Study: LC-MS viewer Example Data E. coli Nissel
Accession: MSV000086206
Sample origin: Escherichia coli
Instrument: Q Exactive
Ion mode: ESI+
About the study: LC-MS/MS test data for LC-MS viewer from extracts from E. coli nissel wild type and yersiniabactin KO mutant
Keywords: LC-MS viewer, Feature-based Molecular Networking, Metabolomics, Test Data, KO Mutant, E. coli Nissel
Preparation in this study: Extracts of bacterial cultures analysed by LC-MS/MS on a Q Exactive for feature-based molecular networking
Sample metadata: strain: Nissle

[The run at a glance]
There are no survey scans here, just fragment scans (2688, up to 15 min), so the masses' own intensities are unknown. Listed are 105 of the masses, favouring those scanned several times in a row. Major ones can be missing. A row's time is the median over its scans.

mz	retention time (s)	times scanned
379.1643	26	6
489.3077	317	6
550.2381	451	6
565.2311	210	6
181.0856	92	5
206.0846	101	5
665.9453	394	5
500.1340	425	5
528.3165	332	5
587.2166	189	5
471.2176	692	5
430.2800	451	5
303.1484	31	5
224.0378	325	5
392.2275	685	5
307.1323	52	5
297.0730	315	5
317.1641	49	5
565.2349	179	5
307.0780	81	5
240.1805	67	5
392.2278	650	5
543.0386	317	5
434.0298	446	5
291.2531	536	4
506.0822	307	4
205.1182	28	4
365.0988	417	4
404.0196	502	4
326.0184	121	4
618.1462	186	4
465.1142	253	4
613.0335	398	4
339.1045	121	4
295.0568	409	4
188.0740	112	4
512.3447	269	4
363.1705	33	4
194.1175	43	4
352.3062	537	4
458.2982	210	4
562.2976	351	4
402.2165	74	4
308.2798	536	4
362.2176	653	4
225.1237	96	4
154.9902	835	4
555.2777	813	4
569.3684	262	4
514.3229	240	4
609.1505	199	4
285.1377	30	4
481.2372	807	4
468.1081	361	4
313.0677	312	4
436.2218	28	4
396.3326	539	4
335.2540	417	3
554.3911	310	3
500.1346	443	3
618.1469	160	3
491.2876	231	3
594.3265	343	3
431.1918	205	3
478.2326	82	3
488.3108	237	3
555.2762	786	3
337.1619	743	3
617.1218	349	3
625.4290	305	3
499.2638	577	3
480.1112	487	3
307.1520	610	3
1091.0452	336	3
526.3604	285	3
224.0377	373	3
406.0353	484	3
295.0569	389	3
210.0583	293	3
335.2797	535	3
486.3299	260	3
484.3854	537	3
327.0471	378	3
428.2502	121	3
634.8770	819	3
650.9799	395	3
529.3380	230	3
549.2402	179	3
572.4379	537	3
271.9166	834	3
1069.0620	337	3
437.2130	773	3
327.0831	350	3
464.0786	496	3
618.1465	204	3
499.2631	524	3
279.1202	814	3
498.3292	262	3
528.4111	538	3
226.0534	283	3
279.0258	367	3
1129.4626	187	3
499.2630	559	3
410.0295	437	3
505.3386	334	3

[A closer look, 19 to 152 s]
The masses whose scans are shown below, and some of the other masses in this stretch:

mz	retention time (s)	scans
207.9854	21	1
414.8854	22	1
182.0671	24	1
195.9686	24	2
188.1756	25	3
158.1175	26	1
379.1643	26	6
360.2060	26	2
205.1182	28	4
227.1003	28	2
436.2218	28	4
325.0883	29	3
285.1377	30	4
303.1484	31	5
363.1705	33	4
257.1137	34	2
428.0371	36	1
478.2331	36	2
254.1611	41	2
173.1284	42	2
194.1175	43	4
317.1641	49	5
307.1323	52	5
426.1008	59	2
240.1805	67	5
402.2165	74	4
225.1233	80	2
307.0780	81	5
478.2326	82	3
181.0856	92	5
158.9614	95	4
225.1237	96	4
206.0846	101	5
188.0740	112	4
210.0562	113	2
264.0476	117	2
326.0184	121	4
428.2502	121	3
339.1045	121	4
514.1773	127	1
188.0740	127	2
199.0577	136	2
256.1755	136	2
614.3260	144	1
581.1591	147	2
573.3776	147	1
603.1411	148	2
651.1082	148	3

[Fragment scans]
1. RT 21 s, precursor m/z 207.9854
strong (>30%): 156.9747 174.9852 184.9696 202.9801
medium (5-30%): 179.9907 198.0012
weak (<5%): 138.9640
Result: Likely inorganic or metal-containing ion. Confidence 0.80.

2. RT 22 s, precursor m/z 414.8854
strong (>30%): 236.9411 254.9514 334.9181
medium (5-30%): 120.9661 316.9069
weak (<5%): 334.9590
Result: Likely inorganic or metal-containing ion. Confidence 0.80.

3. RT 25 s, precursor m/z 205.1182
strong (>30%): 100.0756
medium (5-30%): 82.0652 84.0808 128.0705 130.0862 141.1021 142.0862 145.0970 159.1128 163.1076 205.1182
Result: Ion C8H17N2O4+, likely [M+H]+ of C8H16N2O4; structure open. Confidence 1.00. Class: Carboxylic acids and derivatives.
Ranked candidates for C8H16N2O4 [M+H]+: N(6)-acetyl-N(6)-hydroxy-lysine, CC(=O)N(O)CCCCC(N)C(=O)O, p=0.34 | something else, p=0.66
Peak assignments: 205.1182 C8H17N2O4+ precursor | 163.1076 C6H15N2O3+ (C2H2O lost) | 159.1128 C7H15N2O2+ (CH2O2 lost) | 145.0970 C6H13N2O2+ (C2H4O2 lost) | 142.0862 C7H12NO2+ (CH5NO2 lost) | 141.1021 C7H13N2O+ (CH2O2 + H2O lost) | 130.0862 C6H12NO2+ (C2H5NO2 lost) | 128.0705 C6H10NO2+ (C2H7NO2 lost) | 100.0756 C5H10NO+ (C3H7NO3 lost) | 84.0808 C5H10N+ (C3H7NO4 lost) | 82.0652 C5H8N+ (C3H9NO4 lost)

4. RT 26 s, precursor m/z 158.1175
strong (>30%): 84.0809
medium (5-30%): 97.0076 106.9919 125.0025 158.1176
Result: Ion C8H16NO2+, likely [M+H]+ of C8H15NO2; structure open. Confidence 0.72.
Peak assignments: 158.1176 C8H16NO2+ precursor | 84.0809 C5H10N+ (C3H6O2 lost)

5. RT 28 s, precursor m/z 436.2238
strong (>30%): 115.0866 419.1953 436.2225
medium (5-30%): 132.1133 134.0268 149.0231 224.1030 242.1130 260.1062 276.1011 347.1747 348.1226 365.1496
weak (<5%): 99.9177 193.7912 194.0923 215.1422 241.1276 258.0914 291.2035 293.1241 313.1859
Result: Level 4: C25H29N3O4 | [M+H]+.
Peak assignments: 436.2225 C25H30N3O4+ precursor | 419.1953 C25H27N2O4+ (NH3 lost) | 365.1496 C21H21N2O4+ (C4H9N lost) | 348.1226 C21H18NO4+ (C4H12N2 lost) | 347.1747 C22H23N2O2+ (C3H7NO2 lost) | 276.1011 C18H14NO2+ (C7H16N2O2 lost) | 260.1062 C18H14NO+ (C7H16N2O3 lost) | 258.0914 C18H12NO+ (C7H18N2O3 lost) | 242.1130 C10H16N3O4+ (C15H14 lost) | 224.1030 C10H14N3O3+ | 194.0923 C9H12N3O2+ | 149.0231 C8H5O3+ | 132.1133 C5H14N3O+ | 115.0866 C5H11N2O+

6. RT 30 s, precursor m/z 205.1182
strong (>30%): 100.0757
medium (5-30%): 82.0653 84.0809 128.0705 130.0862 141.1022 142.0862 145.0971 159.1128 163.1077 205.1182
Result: Ion C8H17N2O4+, likely [M+H]+ of C8H16N2O4; structure open. Confidence 1.00.
Ranked candidates for C8H16N2O4 [M+H]+: N(6)-acetyl-N(6)-hydroxy-lysine, CC(=O)N(O)CCCCC(N)C(=O)O, p=0.34 | something else, p=0.66
Peak assignments: 205.1182 C8H17N2O4+ precursor | 163.1077 C6H15N2O3+ (C2H2O lost) | 159.1128 C7H15N2O2+ (CH2O2 lost) | 145.0971 C6H13N2O2+ (C2H4O2 lost) | 142.0862 C7H12NO2+ (CH5NO2 lost) | 141.1022 C7H13N2O+ (CH2O2 + H2O lost) | 130.0862 C6H12NO2+ (C2H5NO2 lost) | 128.0705 C6H10NO2+ (C2H7NO2 lost) | 100.0757 C5H10NO+ (C3H7NO3 lost) | 84.0809 C5H10N+ (C3H7NO4 lost) | 82.0653 C5H8N+ (C3H9NO4 lost)

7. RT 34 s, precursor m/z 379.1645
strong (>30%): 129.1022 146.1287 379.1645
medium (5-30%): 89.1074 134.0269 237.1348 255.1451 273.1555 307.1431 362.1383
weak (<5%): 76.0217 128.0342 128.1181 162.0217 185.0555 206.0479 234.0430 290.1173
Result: Ion C14H27N4O6S+, likely [M+H]+ of C14H26N4O6S; structure open. Confidence 0.86. Class: Carboxylic acids and derivatives.
Peak assignments: 379.1645 C14H27N4O6S+ precursor | 362.1383 C14H24N3O6S+ (NH3 lost) | 307.1431 C11H23N4O4S+ (C3H4O2 lost) | 290.1173 C11H20N3O4S+ (C3H7NO2 lost) | 273.1555 C11H21N4O4+ (C3H6O2S lost) | 255.1451 C11H19N4O3+ (C3H8O3S lost) | 237.1348 C11H17N4O2+ | 234.0430 C8H12NO5S+ (C6H15N3O lost) | 206.0479 C7H12NO4S+ (C7H15N3O2 lost) | 185.0555 C7H9N2O4+ (C7H18N2O2S lost) | 162.0217 C5H8NO3S+ | 146.1287 C6H16N3O+ | 134.0269 C4H8NO2S+ | 129.1022 C6H13N2O+ | 128.1181 C6H14N3+ | 128.0342 C5H6NO3+ | 89.1074 C4H13N2+ | 76.0217 C2H6NS+

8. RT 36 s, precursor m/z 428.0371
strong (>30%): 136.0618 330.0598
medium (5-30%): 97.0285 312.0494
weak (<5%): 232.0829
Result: Tentatively Adenosine 3',5'-diphosphate, Nc1ncnc2c1ncn2C1OC(COP(=O)(O)O)C(OP(=O)(O)O)C1O or a related isomer (C10H15N5O10P2, [M+H]+). Confidence 0.63. Class: Purine nucleotides.
Ranked candidates for C10H15N5O10P2 [M+H]+: Adenosine 3',5'-diphosphate, Nc1ncnc2c1ncn2C1OC(COP(=O)(O)O)C(OP(=O)(O)O)C1O, p=0.20 | adenosine-2'-5'-diphosphate, Nc1ncnc2c1ncn2C1OC(COP(=O)(O)O)C(O)C1OP(=O)(O)O, p=0.13 | N=C1N=CN=C2C1=NCN2C1OC(COP(=O)(O)OP(=O)(O)O)C(O)C1O, p=0.08 | something else, p=0.59
Peak assignments: 330.0598 C10H13N5O6P+ (H3PO4 lost) | 232.0829 C10H10N5O2+ | 136.0618 C5H6N5+ | 97.0285 C5H5O2+

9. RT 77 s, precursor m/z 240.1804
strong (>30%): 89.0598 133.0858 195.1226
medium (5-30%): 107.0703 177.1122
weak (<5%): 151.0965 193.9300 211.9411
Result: Likely 3,6,9,12-Tetraoxatetradecan-1-ol, CCOCCOCCOCCOCCO (C10H22O5, [M+NH4]+). Confidence 0.72. Class: Organooxygen compounds.
Ranked candidates for C10H22O5 [M+NH4]+: 3,6,9,12-Tetraoxatetradecan-1-ol, CCOCCOCCOCCOCCO, p=0.72 | something else, p=0.28
Peak assignments: 195.1226 C8H19O5+ (C2H7N lost) | 177.1122 C8H17O4+ | 151.0965 C6H15O4+ (*OCCOCCOCCO) | 107.0703 C4H11O3+ (*OCCOCCO) | 89.0598 C4H9O2+

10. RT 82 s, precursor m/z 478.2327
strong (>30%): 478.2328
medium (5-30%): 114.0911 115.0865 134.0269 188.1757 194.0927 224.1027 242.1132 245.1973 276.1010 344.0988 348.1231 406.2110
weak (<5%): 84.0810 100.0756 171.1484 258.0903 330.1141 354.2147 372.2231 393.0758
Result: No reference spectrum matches. No confident formula. Low-mass fragments fit 115.0865 C5H11N2O+, 100.0756 C5H10NO+, 84.0810 C5H10N+.

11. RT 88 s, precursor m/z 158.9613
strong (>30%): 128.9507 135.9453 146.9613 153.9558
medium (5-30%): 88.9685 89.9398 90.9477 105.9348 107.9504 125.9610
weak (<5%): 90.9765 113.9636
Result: Likely salt cluster ion. Confidence 0.80.

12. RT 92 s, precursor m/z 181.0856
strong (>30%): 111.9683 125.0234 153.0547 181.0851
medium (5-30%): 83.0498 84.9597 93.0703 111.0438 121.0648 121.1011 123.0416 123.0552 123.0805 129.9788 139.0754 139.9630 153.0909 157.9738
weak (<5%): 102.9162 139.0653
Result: The ion is C10H13O3+. Confidence 0.98.
Peak assignments: 181.0851 C10H13O3+ precursor | 153.0909 C9H13O2+ (CO lost) | 153.0547 C8H9O3+ (C2H4 lost) | 139.0754 C8H11O2+ (C2H2O lost) | 125.0234 C6H5O3+ (C4H8 lost) | 123.0805 C8H11O+ (C2H2O2 lost) | 121.0648 C8H9O+ (C2H4O2 lost) | 111.0438 C6H7O2+ (C4H6O lost) | 93.0703 C7H9+ (C3H4O3 lost) | 83.0498 C5H7O+ (C5H6O2 lost)

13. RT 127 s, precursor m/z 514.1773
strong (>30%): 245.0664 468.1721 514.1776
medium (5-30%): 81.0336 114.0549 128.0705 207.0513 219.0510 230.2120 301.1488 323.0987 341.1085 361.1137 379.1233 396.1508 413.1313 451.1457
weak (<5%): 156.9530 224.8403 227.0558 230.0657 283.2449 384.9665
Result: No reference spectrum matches. Ranked ion formulas (unconfirmed): C19H32NO15+, score 0.85; C20H36NO10S2+, score 0.10. Assuming C19H32NO15+: peaks explained: 468.1721 C18H30NO13+, 451.1457 C18H27O13+, 396.1508 C15H26NO11+, 379.1233 C15H23O11+, 361.1137 C15H21O10+, 341.1085 C12H21O11+, 323.0987 C12H19O10+, 301.1488 C11H25O9+, 245.0664 C10H13O7+, 230.2120 C13H28NO2+, 230.0657 C9H12NO6+, 227.0558 C10H11O6+, 219.0510 C8H11O7+, 128.0705 C6H10NO2+, 114.0549 C5H8NO2+, 81.0336 C5H5O+. Neutral losses: CH2O2 to 468.1721.

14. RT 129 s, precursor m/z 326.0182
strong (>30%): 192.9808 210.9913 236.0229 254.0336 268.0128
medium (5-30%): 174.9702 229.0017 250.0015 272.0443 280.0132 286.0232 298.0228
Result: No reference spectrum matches. Ranked ion formulas (unconfirmed): C9H12NO10S+, score 0.34. Neutral losses: CO to 298.0228, CH2O2 to 280.0132.

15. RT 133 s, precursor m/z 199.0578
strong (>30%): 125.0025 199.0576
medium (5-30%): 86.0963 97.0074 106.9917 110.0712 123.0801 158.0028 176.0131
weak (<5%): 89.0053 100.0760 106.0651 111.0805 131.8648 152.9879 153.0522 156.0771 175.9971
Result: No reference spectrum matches. No confident formula. Low-mass fragments fit 106.0651 C7H8N+.

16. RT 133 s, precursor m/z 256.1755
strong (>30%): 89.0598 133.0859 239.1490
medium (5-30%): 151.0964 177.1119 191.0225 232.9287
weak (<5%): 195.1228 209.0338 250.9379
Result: Likely pentaethylene glycol, OCCOCCOCCOCCOCCO (C10H22O6, [M+NH4]+). Confidence 0.89. Class: Organooxygen compounds.
Ranked candidates for C10H22O6 [M+NH4]+: pentaethylene glycol, OCCOCCOCCOCCOCCO, p=0.89 | something else, p=0.11
Peak assignments: 239.1490 C10H23O6+ (NH3 lost) | 195.1228 C8H19O5+ (*OCCOCCOCCOCCO) | 177.1119 C8H17O4+ (*CCOCCOCCOCCO) | 151.0964 C6H15O4+ (*OCCOCCOCCO) | 133.0859 C6H13O3+ (*CCOCCOCCO) | 89.0598 C4H9O2+ (*CCOCCO)

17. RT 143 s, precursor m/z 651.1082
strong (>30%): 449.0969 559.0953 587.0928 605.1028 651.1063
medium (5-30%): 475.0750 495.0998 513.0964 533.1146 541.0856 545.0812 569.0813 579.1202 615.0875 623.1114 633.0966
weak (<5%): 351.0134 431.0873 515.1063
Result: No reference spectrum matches. Ranked ion formulas (unconfirmed): C23H28N2O18P+, score 0.10. Neutral losses: H2O to 633.0966, CO to 623.1114, CH2O2 to 605.1028, CH2O2 + H2O to 587.0928.

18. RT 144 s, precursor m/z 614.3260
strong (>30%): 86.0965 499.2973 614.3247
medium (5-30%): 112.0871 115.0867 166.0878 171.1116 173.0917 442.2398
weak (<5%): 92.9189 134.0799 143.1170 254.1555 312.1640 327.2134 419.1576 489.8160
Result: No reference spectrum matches. No confident formula. Low-mass fragments fit 173.0917 C7H13N2O3+, 115.0867 C5H11N2O+, 112.0871 C5H10N3+, 86.0965 C5H12N+. Commonly read as 86.0965 (leucine or isoleucine immonium), though other structures fit.

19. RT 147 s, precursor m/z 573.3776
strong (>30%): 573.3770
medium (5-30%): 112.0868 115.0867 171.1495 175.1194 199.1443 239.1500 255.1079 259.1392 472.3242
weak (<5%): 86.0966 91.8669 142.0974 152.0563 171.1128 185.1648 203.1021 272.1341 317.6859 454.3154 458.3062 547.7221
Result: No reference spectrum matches. No confident formula. Low-mass fragments fit 171.1495 C9H19N2O+, 142.0974 C6H12N3O+, 115.0867 C5H11N2O+, 112.0868 C5H10N3+, 86.0966 C5H12N+. Commonly read as 86.0966 (leucine or isoleucine immonium), though other structures fit.

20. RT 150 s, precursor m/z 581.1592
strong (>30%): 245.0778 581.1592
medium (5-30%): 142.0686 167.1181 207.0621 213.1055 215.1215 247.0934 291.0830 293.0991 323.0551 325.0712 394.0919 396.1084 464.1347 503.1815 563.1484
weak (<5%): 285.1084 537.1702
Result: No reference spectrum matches. Ranked ion formulas (unconfirmed): C29H29N2O9S+, score 0.42. Low-mass fragments fit 167.1181 C9H15N2O+.

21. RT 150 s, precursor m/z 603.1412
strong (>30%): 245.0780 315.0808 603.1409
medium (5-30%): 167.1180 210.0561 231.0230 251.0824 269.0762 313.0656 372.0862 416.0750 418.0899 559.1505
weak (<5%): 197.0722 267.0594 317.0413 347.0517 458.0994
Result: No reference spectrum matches. No confident formula. Neutral losses: CO2 to 559.1505. Low-mass fragments fit 167.1180 C9H15N2O+.

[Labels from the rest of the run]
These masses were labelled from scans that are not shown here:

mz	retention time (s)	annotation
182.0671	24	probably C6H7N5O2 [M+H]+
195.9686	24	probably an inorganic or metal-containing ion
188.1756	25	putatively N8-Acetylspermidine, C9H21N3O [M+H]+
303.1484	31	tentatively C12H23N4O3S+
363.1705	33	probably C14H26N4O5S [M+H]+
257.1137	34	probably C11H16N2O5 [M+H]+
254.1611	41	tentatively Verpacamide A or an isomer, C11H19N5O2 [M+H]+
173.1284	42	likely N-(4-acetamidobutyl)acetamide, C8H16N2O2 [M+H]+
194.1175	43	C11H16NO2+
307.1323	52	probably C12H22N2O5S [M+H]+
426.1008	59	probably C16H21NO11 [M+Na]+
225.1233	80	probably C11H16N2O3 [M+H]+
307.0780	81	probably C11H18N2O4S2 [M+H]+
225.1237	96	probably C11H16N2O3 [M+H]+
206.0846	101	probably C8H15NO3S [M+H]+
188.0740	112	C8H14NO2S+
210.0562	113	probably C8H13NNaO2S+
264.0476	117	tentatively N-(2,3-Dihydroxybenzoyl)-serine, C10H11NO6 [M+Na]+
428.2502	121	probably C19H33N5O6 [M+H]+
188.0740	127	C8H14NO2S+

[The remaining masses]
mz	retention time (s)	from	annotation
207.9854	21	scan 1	probably an inorganic or metal-containing ion
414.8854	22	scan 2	probably an inorganic or metal-containing ion
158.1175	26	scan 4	probably C8H15NO2 [M+H]+
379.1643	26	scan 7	probably C14H26N4O6S [M+H]+
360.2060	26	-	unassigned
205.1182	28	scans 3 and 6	probably C8H16N2O4 [M+H]+
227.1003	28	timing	probably [M+Na]+ of the molecule that gives 205.1182 (C8H16N2O4)
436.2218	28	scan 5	probably C25H29N3O4 [M+H]+
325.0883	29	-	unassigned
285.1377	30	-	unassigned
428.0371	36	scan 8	tentatively Adenosine 3',5'-diphosphate or an isomer, C10H15N5O10P2 [M+H]+
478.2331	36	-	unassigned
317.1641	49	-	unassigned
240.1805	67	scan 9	likely 3,6,9,12-Tetraoxatetradecan-1-ol, C10H22O5 [M+NH4]+, usually a lab contaminant
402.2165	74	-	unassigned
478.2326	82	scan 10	unassigned
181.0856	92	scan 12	C10H13O3+
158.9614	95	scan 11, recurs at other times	probably a salt cluster ion (perhaps background, or a peak's tail)
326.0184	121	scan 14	unassigned
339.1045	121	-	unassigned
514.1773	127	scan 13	unassigned
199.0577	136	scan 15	unassigned
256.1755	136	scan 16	likely pentaethylene glycol, C10H22O6 [M+NH4]+, usually a lab contaminant
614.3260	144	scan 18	unassigned
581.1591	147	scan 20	unassigned
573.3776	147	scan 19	unassigned
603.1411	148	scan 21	unassigned
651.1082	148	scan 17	unassigned

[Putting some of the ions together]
- At 28 s, 2 masses probably come from one molecule, C8H16N2O4: 205.1182 [M+H]+ and 227.1003 [M+Na]+.